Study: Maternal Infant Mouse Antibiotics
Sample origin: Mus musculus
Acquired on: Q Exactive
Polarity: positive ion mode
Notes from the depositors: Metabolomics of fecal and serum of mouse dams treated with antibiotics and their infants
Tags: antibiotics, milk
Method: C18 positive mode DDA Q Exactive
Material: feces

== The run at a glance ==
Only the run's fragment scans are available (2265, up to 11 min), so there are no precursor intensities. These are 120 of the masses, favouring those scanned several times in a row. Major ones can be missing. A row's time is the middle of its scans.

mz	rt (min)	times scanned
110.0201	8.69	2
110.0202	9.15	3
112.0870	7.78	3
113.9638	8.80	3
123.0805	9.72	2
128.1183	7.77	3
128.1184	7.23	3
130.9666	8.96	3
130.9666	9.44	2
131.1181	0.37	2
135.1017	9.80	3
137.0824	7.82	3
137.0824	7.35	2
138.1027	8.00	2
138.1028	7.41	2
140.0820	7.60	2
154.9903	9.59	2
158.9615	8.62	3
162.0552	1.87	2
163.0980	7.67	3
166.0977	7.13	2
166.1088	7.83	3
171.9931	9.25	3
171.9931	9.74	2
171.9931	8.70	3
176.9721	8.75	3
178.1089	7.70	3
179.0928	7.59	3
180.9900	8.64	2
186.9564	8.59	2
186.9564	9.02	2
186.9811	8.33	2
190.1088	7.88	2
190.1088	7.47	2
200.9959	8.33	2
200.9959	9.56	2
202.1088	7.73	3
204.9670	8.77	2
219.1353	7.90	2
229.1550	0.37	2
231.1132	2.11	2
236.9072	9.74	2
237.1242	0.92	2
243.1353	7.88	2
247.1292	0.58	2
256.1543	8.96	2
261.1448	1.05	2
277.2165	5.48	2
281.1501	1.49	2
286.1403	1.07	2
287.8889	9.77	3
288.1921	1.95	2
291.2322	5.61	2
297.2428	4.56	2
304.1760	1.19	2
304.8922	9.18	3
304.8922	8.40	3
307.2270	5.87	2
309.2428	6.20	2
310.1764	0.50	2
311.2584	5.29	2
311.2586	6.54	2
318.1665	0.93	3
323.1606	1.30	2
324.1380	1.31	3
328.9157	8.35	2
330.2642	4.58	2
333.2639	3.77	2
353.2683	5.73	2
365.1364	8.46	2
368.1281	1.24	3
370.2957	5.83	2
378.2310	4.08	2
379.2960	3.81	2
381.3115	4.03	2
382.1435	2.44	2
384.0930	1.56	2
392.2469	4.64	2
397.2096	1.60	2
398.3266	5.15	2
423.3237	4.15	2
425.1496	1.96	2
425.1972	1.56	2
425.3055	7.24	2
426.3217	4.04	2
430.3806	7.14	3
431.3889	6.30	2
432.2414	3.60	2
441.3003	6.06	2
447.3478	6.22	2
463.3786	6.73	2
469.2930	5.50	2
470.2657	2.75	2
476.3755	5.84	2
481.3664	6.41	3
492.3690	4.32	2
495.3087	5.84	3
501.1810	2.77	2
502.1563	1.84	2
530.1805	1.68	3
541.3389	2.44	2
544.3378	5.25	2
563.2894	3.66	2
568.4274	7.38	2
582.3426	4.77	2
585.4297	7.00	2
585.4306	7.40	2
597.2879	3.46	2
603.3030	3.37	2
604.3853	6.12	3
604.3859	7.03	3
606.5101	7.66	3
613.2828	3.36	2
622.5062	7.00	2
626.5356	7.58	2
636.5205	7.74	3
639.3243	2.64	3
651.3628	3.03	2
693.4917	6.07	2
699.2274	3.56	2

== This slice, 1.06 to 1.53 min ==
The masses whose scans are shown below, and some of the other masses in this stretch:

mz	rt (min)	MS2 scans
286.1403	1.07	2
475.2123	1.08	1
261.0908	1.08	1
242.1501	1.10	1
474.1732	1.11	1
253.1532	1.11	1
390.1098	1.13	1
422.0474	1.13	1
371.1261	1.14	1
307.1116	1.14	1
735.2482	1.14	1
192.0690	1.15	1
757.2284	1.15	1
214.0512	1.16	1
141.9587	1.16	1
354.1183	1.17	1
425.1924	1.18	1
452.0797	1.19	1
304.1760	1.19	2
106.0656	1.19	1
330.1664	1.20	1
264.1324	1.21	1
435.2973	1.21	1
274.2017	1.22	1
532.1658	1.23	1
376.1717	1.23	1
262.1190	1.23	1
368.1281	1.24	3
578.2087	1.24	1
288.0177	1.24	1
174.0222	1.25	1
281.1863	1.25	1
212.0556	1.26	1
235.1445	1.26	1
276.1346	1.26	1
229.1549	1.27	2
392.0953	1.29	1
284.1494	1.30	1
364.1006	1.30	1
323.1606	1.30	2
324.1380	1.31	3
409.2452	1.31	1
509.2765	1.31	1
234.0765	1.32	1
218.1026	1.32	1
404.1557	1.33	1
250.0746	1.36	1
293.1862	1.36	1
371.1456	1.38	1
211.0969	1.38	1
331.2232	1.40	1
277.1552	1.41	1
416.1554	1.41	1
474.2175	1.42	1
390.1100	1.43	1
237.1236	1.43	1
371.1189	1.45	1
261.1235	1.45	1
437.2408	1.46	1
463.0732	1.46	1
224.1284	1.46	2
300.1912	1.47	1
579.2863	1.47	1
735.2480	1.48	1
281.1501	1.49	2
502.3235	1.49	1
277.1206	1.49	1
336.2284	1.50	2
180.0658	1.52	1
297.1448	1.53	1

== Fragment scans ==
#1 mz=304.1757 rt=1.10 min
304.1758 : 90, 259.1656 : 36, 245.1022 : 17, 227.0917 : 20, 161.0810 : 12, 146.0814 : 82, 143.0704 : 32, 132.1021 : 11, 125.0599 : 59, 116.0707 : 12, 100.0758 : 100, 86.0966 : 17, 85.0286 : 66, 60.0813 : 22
[M+H]+ of CAR 7:1;O2, C14H25NO6 (rule-based lipid annotation).
Peaks: 60.0813: C3H10N+; 85.0286: C4H5O2+; 86.0966: C5H12N+; 100.0758: C5H10NO+; 116.0707: C5H10NO2+; 125.0599: C7H9O2+; 132.1021: C6H14NO2+; 143.0704: C7H11O3+; 146.0814: C6H12NO3+; 161.0810: C7H13O4+; 227.0917: C11H15O5+; 245.1022: C11H17O6+; 304.1758: C14H26NO6+ precursor

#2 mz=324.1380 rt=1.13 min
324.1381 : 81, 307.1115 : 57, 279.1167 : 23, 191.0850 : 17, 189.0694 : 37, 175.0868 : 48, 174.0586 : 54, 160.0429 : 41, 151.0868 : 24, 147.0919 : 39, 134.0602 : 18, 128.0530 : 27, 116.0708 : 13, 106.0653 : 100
The ion is C15H22N3O3S+. Confidence 1.00. Likely class: Carboxylic acids and derivatives.
Peaks: 106.0653: C7H8N+; 116.0708: C5H10NO2+; 128.0530: C6H10NS+; 134.0602: C8H8NO+; 147.0919: C9H11N2+; 151.0868: C8H11N2O+; 160.0429: C6H10NO2S+; 174.0586: C7H12NO2S+; 175.0868: C10H11N2O+; 189.0694: C7H13N2O2S+; 191.0850: C7H15N2O2S+; 279.1167: C14H19N2O2S+; 307.1115: C15H19N2O3S+; 324.1381: C15H22N3O3S+ precursor

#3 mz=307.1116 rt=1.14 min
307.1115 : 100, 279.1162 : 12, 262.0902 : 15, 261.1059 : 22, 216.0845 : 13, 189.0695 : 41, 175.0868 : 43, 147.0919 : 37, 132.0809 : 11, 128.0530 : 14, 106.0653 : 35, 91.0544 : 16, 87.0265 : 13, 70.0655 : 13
Tentative composition C15H19N2O3S+. Confidence 0.76.
Peaks: 70.0655: C4H8N+; 87.0265: C4H7S+; 91.0544: C7H7+; 106.0653: C7H8N+; 128.0530: C6H10NS+; 132.0809: C9H10N+; 147.0919: C9H11N2+; 175.0868: C10H11N2O+; 189.0695: C7H13N2O2S+; 216.0845: C13H14NS+; 261.1059: C14H17N2OS+; 262.0902: C14H16NO2S+; 279.1162: C14H19N2O2S+; 307.1115: C15H19N2O3S+ precursor

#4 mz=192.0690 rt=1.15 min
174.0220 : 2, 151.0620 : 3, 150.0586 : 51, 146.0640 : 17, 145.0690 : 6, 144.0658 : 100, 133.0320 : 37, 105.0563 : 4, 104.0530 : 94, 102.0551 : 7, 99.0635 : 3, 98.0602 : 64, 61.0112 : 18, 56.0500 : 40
[M+H]+, C7H13NO3S, CSCCC(NC(C)=O)C(=O)O, N-acetyl-dl-methionine [level 2] The spectrum does not separate it from CCCC(=O)NC(CS)C(=O)O. Class: Carboxylic acids and derivatives.
Peaks: 56.0500: C3H6N+; 61.0112: C2H5S+; 98.0602: C5H8NO+; 102.0551: C4H8NO2+; 104.0530: C4H10NS+; 133.0320: C5H9O2S+; 144.0658: C6H10NO3+; 146.0640: C6H12NOS+; 150.0586: C5H12NO2S+

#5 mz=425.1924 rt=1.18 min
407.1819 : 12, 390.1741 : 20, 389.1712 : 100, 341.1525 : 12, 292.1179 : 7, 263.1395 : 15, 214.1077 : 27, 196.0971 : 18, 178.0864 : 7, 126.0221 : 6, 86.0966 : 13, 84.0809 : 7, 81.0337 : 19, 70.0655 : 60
C20H29N2O8+; most likely C20H28N2O8 as [M+H]+. No structure assigned. Confidence 0.97. Likely class: Carboxylic acids and derivatives.
Peaks: 70.0655: C4H8N+; 81.0337: C5H5O+; 84.0809: C5H10N+; 86.0966: C5H12N+; 178.0864: C10H12NO2+; 196.0971: C10H14NO3+; 214.1077: C10H16NO4+; 263.1395: C14H19N2O3+; 292.1179: C15H18NO5+; 389.1712: C20H25N2O6+; 407.1819: C20H27N2O7+
Chance of each structure for C20H28N2O8 [M+H]+: O=C(O)C(Cc1ccccc1)NC(=O)C1CCCN1CC(=O)C(O)C(O)C(O)CO (in silico) (0.10); O=C(O)C(Cc1ccccc1)NC(=O)C1CCCN1CC1(O)OC(CO)C(O)C1O (in silico) (0.09); not listed (0.81)

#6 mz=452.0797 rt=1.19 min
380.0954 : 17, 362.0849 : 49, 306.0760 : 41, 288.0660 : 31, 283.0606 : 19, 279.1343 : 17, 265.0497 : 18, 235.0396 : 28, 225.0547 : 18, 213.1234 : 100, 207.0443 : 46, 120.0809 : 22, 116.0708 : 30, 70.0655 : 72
Level 4: C15H21N3O9S2 | [M+H]+.
Peaks: 70.0655: C4H8N+; 116.0708: C5H10NO2+; 120.0809: C8H10N+; 213.1234: C10H17N2O3+; 265.0497: C8H13N2O6S+; 279.1343: C14H19N2O4+; 283.0606: C8H15N2O7S+; 288.0660: C10H14N3O5S+; 306.0760: C10H16N3O6S+; 362.0849: C13H20N3O5S2+; 380.0954: C13H22N3O6S2+

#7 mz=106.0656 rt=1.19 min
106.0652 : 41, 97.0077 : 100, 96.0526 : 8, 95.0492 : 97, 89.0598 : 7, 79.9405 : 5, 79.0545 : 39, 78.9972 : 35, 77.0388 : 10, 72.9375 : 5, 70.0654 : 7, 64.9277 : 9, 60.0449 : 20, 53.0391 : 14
Tentative composition C7H8N+. Possibly formed in the source. Some main peaks are unassigned, so the spectrum may be mixed.

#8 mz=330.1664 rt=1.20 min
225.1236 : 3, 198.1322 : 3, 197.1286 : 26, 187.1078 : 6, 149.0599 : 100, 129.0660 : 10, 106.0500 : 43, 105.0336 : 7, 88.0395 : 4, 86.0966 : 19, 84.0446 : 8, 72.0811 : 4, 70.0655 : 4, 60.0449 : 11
C14H24N3O6+; most likely C14H23N3O6 as [M+H]+. No structure assigned. Confidence 0.85.
Peaks: 60.0449: C2H6NO+; 72.0811: C4H10N+; 84.0446: C4H6NO+; 86.0966: C5H12N+; 105.0336: C7H5O+; 106.0500: C3H8NO3+; 129.0660: C5H9N2O2+; 149.0599: C9H9O2+; 187.1078: C8H15N2O3+; 197.1286: C10H17N2O2+
Chance of each structure: CC(C)CC(NC(=O)C1CCC(=O)N1)C(=O)NC(CO)C(=O)O as [M+H]+ (in silico) (0.09); Glu-Leu-Ser, CC(C)CC(NC(=O)C(N)CCC(=O)O)C(=O)NC(CO)C(=O)O as [M+H-H2O]+ (0.06); not listed (0.85)

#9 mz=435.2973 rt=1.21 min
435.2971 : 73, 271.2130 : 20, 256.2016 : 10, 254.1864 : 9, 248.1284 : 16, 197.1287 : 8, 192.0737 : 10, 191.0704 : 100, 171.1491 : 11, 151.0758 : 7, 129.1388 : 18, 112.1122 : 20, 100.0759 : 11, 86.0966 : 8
Formula C23H38N4O4 ([M+H]+), rings plus double bonds: 7. No structure assigned.
Peaks: 86.0966: C5H12N+; 100.0759: C5H10NO+; 112.1122: C7H14N+; 129.1388: C7H17N2+; 151.0758: C9H11O2+; 171.1491: C9H19N2O+; 191.0704: C11H11O3+; 197.1287: C10H17N2O2+; 248.1284: C14H18NO3+; 254.1864: C13H24N3O2+; 256.2016: C13H26N3O2+; 271.2130: C13H27N4O2+; 435.2971: C23H39N4O4+ precursor

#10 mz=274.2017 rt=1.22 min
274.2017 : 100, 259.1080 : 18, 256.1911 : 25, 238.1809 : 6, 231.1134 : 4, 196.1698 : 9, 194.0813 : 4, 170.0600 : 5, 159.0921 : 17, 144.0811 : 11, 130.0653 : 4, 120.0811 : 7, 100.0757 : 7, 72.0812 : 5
C14H28NO4+; most likely C14H27NO4 as [M+H]+. No structure assigned. Confidence 0.92.
Peaks: 72.0812: C4H10N+; 100.0757: C5H10NO+; 120.0811: C8H10N+; 130.0653: C9H8N+; 144.0811: C10H10N+; 196.1698: C12H22NO+; 238.1809: C14H24NO2+; 256.1911: C14H26NO3+; 274.2017: C14H28NO4+ precursor
Chance of each structure for C14H27NO4 [M+H]+: CC1NC(CCCCCC(O)CC(=O)O)CCC1O (in silico) (0.11); not listed (0.89)

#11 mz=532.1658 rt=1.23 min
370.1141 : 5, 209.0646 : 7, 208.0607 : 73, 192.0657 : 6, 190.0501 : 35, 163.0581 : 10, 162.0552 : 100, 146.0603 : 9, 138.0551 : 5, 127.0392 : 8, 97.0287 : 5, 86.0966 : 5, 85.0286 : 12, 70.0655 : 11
C22H30NO14+; most likely C22H29NO14 as [M+H]+. No structure assigned. Confidence 0.94.
Peaks: 70.0655: C4H8N+; 85.0286: C4H5O2+; 86.0966: C5H12N+; 97.0287: C5H5O2+; 127.0392: C6H7O3+; 138.0551: C7H8NO2+; 146.0603: C9H8NO+; 162.0552: C9H8NO2+; 190.0501: C10H8NO3+; 192.0657: C10H10NO3+; 208.0607: C10H10NO4+; 370.1141: C16H20NO9+

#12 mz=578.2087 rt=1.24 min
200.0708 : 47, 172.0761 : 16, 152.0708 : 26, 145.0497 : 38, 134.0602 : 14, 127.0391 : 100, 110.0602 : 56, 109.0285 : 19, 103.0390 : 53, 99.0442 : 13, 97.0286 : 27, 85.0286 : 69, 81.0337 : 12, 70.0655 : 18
The ion is C24H36NO15+. Confidence 0.99.
Peaks: 70.0655: C4H8N+; 81.0337: C5H5O+; 85.0286: C4H5O2+; 97.0286: C5H5O2+; 99.0442: C5H7O2+; 103.0390: C4H7O3+; 109.0285: C6H5O2+; 110.0602: C6H8NO+; 127.0391: C6H7O3+; 134.0602: C8H8NO+; 145.0497: C6H9O4+; 152.0708: C8H10NO2+; 172.0761: C11H10NO+; 200.0708: C12H10NO2+

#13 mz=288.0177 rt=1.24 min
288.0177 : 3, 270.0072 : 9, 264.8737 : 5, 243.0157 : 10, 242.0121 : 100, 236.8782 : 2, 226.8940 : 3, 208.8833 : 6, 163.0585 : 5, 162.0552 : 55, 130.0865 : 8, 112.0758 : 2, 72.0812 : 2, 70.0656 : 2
C10H10NO7S+; most likely C10H9NO7S as [M+H]+. No structure assigned. Confidence 0.96.
Peaks: 162.0552: C9H8NO2+; 242.0121: C9H8NO5S+; 270.0072: C10H8NO6S+; 288.0177: C10H10NO7S+ precursor

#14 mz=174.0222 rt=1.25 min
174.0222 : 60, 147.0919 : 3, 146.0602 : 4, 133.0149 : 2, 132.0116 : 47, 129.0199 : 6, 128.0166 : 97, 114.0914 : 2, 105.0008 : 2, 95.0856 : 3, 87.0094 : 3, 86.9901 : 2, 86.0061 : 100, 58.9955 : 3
C6H8NO3S+; most likely C6H7NO3S as [M+H]+. No structure assigned. Confidence 0.77.
Peaks: 86.0061: C3H4NS+; 128.0166: C5H6NOS+; 132.0116: C4H6NO2S+; 174.0222: C6H8NO3S+ precursor
Chance of each structure for C6H7NO3S [M+H]+: CC(=O)C1=NC(C(=O)O)CS1 (in silico) (0.21); 7-oxo-4-thia-1-azabicyclo[3.2.0]heptane-2-carboxylic acid, O=C(O)C1CSC2CC(=O)N21 (0.07); not listed (0.72)

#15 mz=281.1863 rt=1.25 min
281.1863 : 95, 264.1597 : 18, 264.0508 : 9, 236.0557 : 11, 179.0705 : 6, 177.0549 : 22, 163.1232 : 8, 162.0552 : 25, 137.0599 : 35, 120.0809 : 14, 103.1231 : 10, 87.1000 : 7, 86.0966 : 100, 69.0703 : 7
C15H25N2O3+; most likely C15H24N2O3 as [M+H]+. No structure assigned. Confidence 0.96. Likely class: Phenols.
Peaks: 69.0703: C5H9+; 86.0966: C5H12N+; 103.1231: C5H15N2+; 120.0809: C8H10N+; 137.0599: C8H9O2+; 163.1232: C10H15N2+; 179.0705: C10H11O3+; 264.1597: C15H22NO3+; 281.1863: C15H25N2O3+ precursor
Chance of each structure for C15H24N2O3 [M+H]+: COc1cc(CCC(=O)NCCCCCN)ccc1O (in silico) (0.19); not listed (0.81)

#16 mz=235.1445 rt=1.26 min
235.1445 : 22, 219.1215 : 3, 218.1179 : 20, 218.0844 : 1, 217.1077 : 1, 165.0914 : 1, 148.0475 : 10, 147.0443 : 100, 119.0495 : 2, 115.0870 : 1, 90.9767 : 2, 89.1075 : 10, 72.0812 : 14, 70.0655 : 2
Formula C13H18N2O2, ion [M+H]+. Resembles Coumaroyl putrescin (NCCCCNC(=O)C=Cc1ccc(O)cc1) but not peak for peak; possibly an isomer. Compound class: Phenylpropanoids and polyketides > Cinnamic acids and derivatives.
Peaks: 89.1075: C4H13N2+; 119.0495: C8H7O+; 147.0443: C9H7O2+; 218.1179: C13H16NO2+; 235.1445: C13H19N2O2+ precursor

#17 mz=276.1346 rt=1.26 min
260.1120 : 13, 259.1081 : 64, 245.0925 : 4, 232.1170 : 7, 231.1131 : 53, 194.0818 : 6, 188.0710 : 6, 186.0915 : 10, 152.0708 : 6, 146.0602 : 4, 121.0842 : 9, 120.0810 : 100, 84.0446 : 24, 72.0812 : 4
The ion is C14H18N3O3+. Confidence 1.00. Likely class: Carboxylic acids and derivatives.
Peaks: 84.0446: C4H6NO+; 120.0810: C8H10N+; 146.0602: C9H8NO+; 152.0708: C8H10NO2+; 186.0915: C12H12NO+; 188.0710: C11H10NO2+; 194.0818: C10H12NO3+; 231.1131: C13H15N2O2+; 245.0925: C13H13N2O3+; 259.1081: C14H15N2O3+

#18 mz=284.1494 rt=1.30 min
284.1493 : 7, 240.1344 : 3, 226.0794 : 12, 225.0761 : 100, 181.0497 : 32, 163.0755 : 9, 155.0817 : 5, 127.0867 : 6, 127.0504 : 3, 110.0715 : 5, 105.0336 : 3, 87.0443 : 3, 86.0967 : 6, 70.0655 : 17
C14H22NO5+; most likely C14H22NO5 as [M]+. No structure assigned. Confidence 0.93.
Peaks: 70.0655: C4H8N+; 86.0967: C5H12N+; 163.0755: C10H11O2+; 181.0497: C9H9O4+; 225.0761: C11H13O5+; 284.1493: C14H22NO5+ precursor
Chance of each structure for C14H22NO5 [M]+: COc1cc(C(=O)OCC[N+](C)(C)C)cc(OC)c1O (in silico) (0.21); not listed (0.79)

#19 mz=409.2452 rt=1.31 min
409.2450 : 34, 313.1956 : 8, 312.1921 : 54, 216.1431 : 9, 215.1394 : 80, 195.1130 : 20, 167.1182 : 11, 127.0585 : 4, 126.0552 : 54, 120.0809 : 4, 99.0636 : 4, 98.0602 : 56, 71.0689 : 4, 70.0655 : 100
C20H33N4O5+; most likely C20H32N4O5 as [M+H]+. No structure assigned. Confidence 1.00. Likely class: Polypeptides.
Peaks: 70.0655: C4H8N+; 98.0602: C5H8NO+; 120.0809: C8H10N+; 126.0552: C6H8NO2+; 167.1182: C9H15N2O+; 195.1130: C10H15N2O2+; 215.1394: C10H19N2O3+; 312.1921: C15H26N3O4+; 409.2450: C20H33N4O5+ precursor
Chance of each structure for C20H32N4O5 [M+H]+: CC(C)C(NC(=O)C1CCCN1C(=O)C1CCCN1C(=O)C1CCCN1)C(=O)O (in silico) (0.22); not listed (0.78)

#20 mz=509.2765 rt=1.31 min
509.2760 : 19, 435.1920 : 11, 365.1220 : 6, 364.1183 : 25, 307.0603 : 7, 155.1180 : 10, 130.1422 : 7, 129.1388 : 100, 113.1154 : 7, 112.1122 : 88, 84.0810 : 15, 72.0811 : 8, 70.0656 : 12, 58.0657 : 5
C28H37N4O5+; most likely C28H36N4O5 as [M+H]+. No structure assigned. Confidence 0.94.
Peaks: 58.0657: C3H8N+; 70.0656: C4H8N+; 72.0811: C4H10N+; 84.0810: C5H10N+; 112.1122: C7H14N+; 129.1388: C7H17N2+; 155.1180: C8H15N2O+; 307.0603: C18H11O5+; 364.1183: C21H18NO5+; 435.1920: C25H27N2O5+; 509.2760: C28H37N4O5+ precursor

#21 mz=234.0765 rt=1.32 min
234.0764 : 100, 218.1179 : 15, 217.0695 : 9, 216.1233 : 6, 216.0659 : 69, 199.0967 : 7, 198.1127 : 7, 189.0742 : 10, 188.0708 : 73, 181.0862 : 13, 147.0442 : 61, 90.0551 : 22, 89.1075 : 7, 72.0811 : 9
Tentative composition C12H12NO4+. Confidence 0.62.
Peaks: 147.0442: C9H7O2+; 188.0708: C11H10NO2+; 216.0659: C12H10NO3+; 234.0764: C12H12NO4+ precursor

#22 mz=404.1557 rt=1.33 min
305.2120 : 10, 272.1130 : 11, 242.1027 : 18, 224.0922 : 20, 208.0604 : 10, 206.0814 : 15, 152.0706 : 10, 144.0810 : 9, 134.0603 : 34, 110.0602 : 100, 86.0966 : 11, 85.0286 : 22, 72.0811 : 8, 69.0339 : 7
The ion is C17H26NO10+. Confidence 1.00.
Peaks: 69.0339: C4H5O+; 72.0811: C4H10N+; 85.0286: C4H5O2+; 86.0966: C5H12N+; 110.0602: C6H8NO+; 134.0603: C8H8NO+; 144.0810: C10H10N+; 152.0706: C8H10NO2+; 206.0814: C11H12NO3+; 208.0604: C10H10NO4+; 224.0922: C11H14NO4+; 242.1027: C11H16NO5+; 272.1130: C12H18NO6+

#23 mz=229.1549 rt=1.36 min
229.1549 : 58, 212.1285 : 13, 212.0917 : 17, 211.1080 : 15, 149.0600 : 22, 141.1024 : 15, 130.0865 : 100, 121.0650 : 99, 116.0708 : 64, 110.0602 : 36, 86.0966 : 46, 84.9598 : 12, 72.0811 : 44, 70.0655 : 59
The ion is C11H21N2O3+. Confidence 1.00. Likely class: Carboxylic acids and derivatives.
Peaks: 70.0655: C4H8N+; 72.0811: C4H10N+; 86.0966: C5H12N+; 110.0602: C6H8NO+; 116.0708: C5H10NO2+; 121.0650: C8H9O+; 130.0865: C6H12NO2+; 141.1024: C7H13N2O+; 212.1285: C11H18NO3+; 229.1549: C11H21N2O3+ precursor

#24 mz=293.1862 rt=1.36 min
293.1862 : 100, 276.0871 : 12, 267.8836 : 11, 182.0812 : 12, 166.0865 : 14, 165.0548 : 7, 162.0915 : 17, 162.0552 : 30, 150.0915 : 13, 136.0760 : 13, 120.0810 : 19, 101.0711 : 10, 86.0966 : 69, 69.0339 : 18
Tentative composition C16H25N2O3+. Confidence 0.89. Likely class: Carboxylic acids and derivatives.
Peaks: 69.0339: C4H5O+; 86.0966: C5H12N+; 101.0711: C4H9N2O+; 120.0810: C8H10N+; 136.0760: C8H10NO+; 150.0915: C9H12NO+; 162.0552: C9H8NO2+; 162.0915: C10H12NO+; 165.0548: C9H9O3+; 166.0865: C9H12NO2+; 182.0812: C9H12NO3+; 293.1862: C16H25N2O3+ precursor

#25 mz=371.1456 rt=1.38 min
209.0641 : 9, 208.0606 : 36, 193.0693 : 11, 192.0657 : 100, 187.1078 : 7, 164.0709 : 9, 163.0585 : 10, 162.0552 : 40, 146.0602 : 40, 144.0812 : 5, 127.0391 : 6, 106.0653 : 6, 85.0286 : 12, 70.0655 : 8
C16H23N2O8+; most likely C16H19NO8 as [M+NH4]+. No structure assigned. Confidence 0.98.
Peaks: 70.0655: C4H8N+; 85.0286: C4H5O2+; 106.0653: C7H8N+; 127.0391: C6H7O3+; 144.0812: C10H10N+; 146.0602: C9H8NO+; 162.0552: C9H8NO2+; 164.0709: C9H10NO2+; 187.1078: C8H15N2O3+; 192.0657: C10H10NO3+; 208.0606: C10H10NO4+

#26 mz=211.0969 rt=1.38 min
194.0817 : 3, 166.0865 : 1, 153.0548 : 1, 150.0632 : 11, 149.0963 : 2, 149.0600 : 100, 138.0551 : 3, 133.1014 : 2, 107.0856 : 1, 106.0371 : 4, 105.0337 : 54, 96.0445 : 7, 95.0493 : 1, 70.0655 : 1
C11H15O4+; most likely C11H14O4 as [M+H]+. No structure assigned. Confidence 0.99. Likely class: Benzene and substituted derivatives.
Peaks: 105.0337: C7H5O+; 149.0600: C9H9O2+
Chance of each structure for C11H14O4 [M+H]+: 2-(2-Hydroxyethoxy)ethyl benzoate, O=C(OCCOCCO)c1ccccc1 (0.57); not listed (0.43)

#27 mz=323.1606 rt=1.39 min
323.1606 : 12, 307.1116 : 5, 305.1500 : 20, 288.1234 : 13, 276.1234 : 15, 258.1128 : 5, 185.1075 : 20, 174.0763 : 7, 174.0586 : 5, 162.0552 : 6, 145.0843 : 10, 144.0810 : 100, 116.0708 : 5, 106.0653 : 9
C16H23N2O5+; most likely C16H22N2O5 as [M+H]+. No structure assigned. Confidence 0.97.
Peaks: 106.0653: C7H8N+; 116.0708: C5H10NO2+; 144.0810: C10H10N+; 162.0552: C9H8NO2+; 174.0763: C7H12NO4+; 185.1075: C12H13N2+; 258.1128: C15H16NO3+; 276.1234: C15H18NO4+; 288.1234: C16H18NO4+; 305.1500: C16H21N2O4+; 323.1606: C16H23N2O5+ precursor

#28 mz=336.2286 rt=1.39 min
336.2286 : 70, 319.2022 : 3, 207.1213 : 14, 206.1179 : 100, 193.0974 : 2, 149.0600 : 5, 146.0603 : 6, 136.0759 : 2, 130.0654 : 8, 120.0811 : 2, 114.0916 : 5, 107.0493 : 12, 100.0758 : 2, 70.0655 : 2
C18H30N3O3+; most likely C18H29N3O3 as [M+H]+. No structure assigned. Confidence 0.85.
Peaks: 107.0493: C7H7O+; 114.0916: C6H12NO+; 130.0654: C9H8N+; 146.0603: C9H8NO+; 149.0600: C9H9O2+; 206.1179: C12H16NO2+; 336.2286: C18H30N3O3+ precursor
Chance of each structure for C18H29N3O3 [M+H]+: CC(=O)NCCCCNCCCNC(=O)CCc1ccc(O)cc1 (in silico) (0.18); CC(=O)NCCCNCCCCNC(=O)CCc1ccc(O)cc1 (in silico) (0.03); not listed (0.79)

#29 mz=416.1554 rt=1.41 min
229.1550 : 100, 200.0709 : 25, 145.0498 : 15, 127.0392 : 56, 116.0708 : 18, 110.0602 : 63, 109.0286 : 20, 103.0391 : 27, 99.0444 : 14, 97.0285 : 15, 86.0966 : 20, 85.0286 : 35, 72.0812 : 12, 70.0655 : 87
C18H26NO10+; most likely C18H25NO10 as [M+H]+. No structure assigned. Confidence 0.93. Likely class: Saccharolipids.
Peaks: 70.0655: C4H8N+; 72.0812: C4H10N+; 85.0286: C4H5O2+; 86.0966: C5H12N+; 97.0285: C5H5O2+; 99.0444: C5H7O2+; 103.0391: C4H7O3+; 109.0286: C6H5O2+; 110.0602: C6H8NO+; 116.0708: C5H10NO2+; 127.0392: C6H7O3+; 145.0498: C6H9O4+; 200.0709: C12H10NO2+
Chance of each structure for C18H25NO10 [M+H]+: CC(O)(CC(=O)O)CC(=O)OCC1OC(Oc2ccc(N)cc2)C(O)C(O)C1O (in silico) (0.10); not listed (0.90)

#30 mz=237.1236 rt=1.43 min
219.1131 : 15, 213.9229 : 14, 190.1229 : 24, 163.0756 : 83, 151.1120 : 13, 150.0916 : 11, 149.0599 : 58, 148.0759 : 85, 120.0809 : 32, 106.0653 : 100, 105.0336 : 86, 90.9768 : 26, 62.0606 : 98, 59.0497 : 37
C12H17N2O3+; most likely C12H16N2O3 as [M+H]+. No structure assigned. Confidence 0.95.
Peaks: 59.0497: C3H7O+; 62.0606: C2H8NO+; 105.0336: C7H5O+; 106.0653: C7H8N+; 120.0809: C8H10N+; 148.0759: C9H10NO+; 149.0599: C9H9O2+; 150.0916: C9H12NO+; 151.1120: C10H15O+; 163.0756: C10H11O2+; 219.1131: C12H15N2O2+
Chance of each structure for C12H16N2O3 [M+H]+: CC(=O)Nc1ccc(CC(=O)OCCN)cc1 (in silico) (0.14); 2-(4-acetamidophenyl)-N-(2-hydroxyethyl)acetamide, CC(=O)Nc1ccc(CC(=O)NCCO)cc1 (in silico) (0.07); not listed (0.79)

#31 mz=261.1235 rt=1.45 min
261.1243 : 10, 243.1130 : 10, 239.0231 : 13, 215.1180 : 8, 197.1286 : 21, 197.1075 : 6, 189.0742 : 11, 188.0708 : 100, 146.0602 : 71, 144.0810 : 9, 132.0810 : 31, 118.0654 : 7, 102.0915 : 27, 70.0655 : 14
[M+H]+ of C14H16N2O3; best candidate, uncertain: 3-(1H-indol-3-yl)-2-(2-oxopropylamino)propanoic acid, CC(=O)CNC(Cc1c[nH]c2ccccc12)C(=O)O. Confidence 0.61.
Peaks: 70.0655: C4H8N+; 102.0915: C5H12NO+; 118.0654: C8H8N+; 132.0810: C9H10N+; 144.0810: C10H10N+; 146.0602: C9H8NO+; 188.0708: C11H10NO2+; 197.1075: C13H13N2+; 215.1180: C13H15N2O+; 243.1130: C14H15N2O2+; 261.1243: C14H17N2O3+ precursor
Chance of each structure for C14H16N2O3 [M+H]+: 3-(1H-indol-3-yl)-2-(2-oxopropylamino)propanoic acid, CC(=O)CNC(Cc1c[nH]c2ccccc12)C(=O)O (0.61); CC(C=O)NC(Cc1c[nH]c2ccccc12)C(=O)O (0.09); not listed (0.30)

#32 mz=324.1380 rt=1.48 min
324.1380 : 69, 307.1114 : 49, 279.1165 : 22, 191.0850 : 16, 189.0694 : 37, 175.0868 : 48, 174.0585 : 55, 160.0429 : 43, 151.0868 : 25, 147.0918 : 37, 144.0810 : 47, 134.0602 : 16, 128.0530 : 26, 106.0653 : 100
The ion is C15H22N3O3S+. Confidence 0.92. Likely class: Carboxylic acids and derivatives.
Peaks: 106.0653: C7H8N+; 128.0530: C6H10NS+; 134.0602: C8H8NO+; 144.0810: C10H10N+; 147.0918: C9H11N2+; 151.0868: C8H11N2O+; 160.0429: C6H10NO2S+; 174.0585: C7H12NO2S+; 175.0868: C10H11N2O+; 189.0694: C7H13N2O2S+; 191.0850: C7H15N2O2S+; 279.1165: C14H19N2O2S+; 307.1114: C15H19N2O3S+; 324.1380: C15H22N3O3S+ precursor

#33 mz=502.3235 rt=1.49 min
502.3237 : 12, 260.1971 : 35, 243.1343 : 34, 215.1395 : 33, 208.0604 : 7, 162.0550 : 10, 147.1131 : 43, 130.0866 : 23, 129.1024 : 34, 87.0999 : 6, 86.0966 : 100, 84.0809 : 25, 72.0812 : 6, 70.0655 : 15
C23H44N5O7+; most likely C23H43N5O7 as [M+H]+. No structure assigned. Confidence 0.98. Likely class: Polypeptides.
Peaks: 70.0655: C4H8N+; 72.0812: C4H10N+; 84.0809: C5H10N+; 86.0966: C5H12N+; 129.1024: C6H13N2O+; 130.0866: C6H12NO2+; 147.1131: C6H15N2O2+; 162.0550: C9H8NO2+; 208.0604: C10H10NO4+; 215.1395: C10H19N2O3+; 243.1343: C11H19N2O4+; 260.1971: C12H26N3O3+; 502.3237: C23H44N5O7+ precursor

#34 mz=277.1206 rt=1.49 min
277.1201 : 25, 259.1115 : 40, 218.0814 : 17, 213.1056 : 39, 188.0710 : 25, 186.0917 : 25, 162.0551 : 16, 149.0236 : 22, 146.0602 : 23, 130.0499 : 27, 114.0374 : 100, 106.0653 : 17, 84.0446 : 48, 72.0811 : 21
Losses from the precursor: CH2O2 + H2O to 213.1056. Small ions: 130.0499 C5H8NO3+, 106.0653 C7H8N+, 84.0446 C4H6NO+, 72.0811 C4H10N+. Often a marker: 84.0446 (glutamate or glutamine fragment); isomers are possible.

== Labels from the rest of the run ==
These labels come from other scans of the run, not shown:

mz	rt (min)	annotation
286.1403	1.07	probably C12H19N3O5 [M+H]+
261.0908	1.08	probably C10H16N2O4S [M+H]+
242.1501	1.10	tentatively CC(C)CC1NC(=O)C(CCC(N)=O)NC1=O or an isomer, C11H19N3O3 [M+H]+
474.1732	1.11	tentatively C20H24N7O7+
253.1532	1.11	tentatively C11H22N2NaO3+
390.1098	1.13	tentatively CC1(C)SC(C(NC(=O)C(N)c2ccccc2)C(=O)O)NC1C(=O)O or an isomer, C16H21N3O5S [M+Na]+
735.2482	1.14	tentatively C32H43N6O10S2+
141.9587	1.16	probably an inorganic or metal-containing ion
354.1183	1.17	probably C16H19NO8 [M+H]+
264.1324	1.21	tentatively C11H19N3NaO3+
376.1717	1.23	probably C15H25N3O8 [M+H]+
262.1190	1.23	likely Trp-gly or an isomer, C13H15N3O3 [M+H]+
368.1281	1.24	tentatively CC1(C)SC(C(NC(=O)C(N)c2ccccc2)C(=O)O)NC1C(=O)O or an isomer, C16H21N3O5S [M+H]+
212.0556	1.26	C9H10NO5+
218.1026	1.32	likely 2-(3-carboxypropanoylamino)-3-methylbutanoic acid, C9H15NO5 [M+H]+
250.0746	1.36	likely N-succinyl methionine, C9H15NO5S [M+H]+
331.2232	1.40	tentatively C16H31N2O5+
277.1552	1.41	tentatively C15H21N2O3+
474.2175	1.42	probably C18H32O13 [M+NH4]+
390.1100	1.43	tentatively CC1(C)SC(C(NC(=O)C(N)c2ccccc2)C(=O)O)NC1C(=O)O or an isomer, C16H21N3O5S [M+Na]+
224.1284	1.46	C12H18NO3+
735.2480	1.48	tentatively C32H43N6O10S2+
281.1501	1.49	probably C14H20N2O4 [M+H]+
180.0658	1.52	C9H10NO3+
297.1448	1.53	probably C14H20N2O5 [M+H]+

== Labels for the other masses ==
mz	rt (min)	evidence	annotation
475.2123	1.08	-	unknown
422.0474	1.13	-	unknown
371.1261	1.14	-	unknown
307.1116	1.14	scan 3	tentatively C15H19N2O3S+
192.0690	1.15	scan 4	putatively N-acetyl-dl-methionine or an isomer, C7H13NO3S [M+H]+
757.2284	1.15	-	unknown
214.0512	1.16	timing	probably [M+Na]+ of the molecule that gives 192.0690 (putatively N-acetyl-dl-methionine or an isomer)
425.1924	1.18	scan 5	probably C20H28N2O8 [M+H]+
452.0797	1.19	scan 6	probably C15H21N3O9S2 [M+H]+
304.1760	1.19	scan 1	CAR 7:1;O2, C14H25NO6 [M+H]+
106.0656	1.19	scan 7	tentatively C7H8N+ (the spectrum may be mixed)
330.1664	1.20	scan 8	probably C14H23N3O6 [M+H]+
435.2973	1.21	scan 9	probably C23H38N4O4 [M+H]+
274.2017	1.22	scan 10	probably C14H27NO4 [M+H]+
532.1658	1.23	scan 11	probably C22H29NO14 [M+H]+
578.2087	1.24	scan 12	C24H36NO15+
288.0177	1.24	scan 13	probably C10H9NO7S [M+H]+
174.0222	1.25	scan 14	probably C6H7NO3S [M+H]+
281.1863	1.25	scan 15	probably C15H24N2O3 [M+H]+
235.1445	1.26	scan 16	tentatively Coumaroyl putrescin or an isomer, C13H18N2O2 [M+H]+
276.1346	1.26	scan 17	C14H18N3O3+
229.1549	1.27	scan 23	C11H21N2O3+
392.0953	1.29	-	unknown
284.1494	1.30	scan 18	probably C14H22NO5 [M]+
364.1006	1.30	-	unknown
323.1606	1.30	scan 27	probably C16H22N2O5 [M+H]+
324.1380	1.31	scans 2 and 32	C15H22N3O3S+
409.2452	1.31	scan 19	probably C20H32N4O5 [M+H]+
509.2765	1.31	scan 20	probably C28H36N4O5 [M+H]+
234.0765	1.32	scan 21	tentatively C12H12NO4+
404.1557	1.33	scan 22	C17H26NO10+
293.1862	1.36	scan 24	tentatively C16H25N2O3+
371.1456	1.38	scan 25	probably C16H19NO8 [M+NH4]+
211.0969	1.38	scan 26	probably C11H14O4 [M+H]+
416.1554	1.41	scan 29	probably C18H25NO10 [M+H]+
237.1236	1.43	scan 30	probably C12H16N2O3 [M+H]+
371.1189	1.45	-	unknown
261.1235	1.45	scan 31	tentatively 3-(1H-indol-3-yl)-2-(2-oxopropylamino)propanoic acid, C14H16N2O3 [M+H]+
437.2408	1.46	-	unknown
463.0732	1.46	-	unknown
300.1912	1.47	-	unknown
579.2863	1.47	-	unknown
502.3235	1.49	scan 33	probably C23H43N5O7 [M+H]+
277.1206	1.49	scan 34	unknown
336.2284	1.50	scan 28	probably C18H29N3O3 [M+H]+

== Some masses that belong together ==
- At 1.15 min, 2 masses probably come from one molecule, putatively N-acetyl-dl-methionine or an isomer (C7H13NO3S): 192.0690 [M+H]+ and 214.0512 [M+Na]+.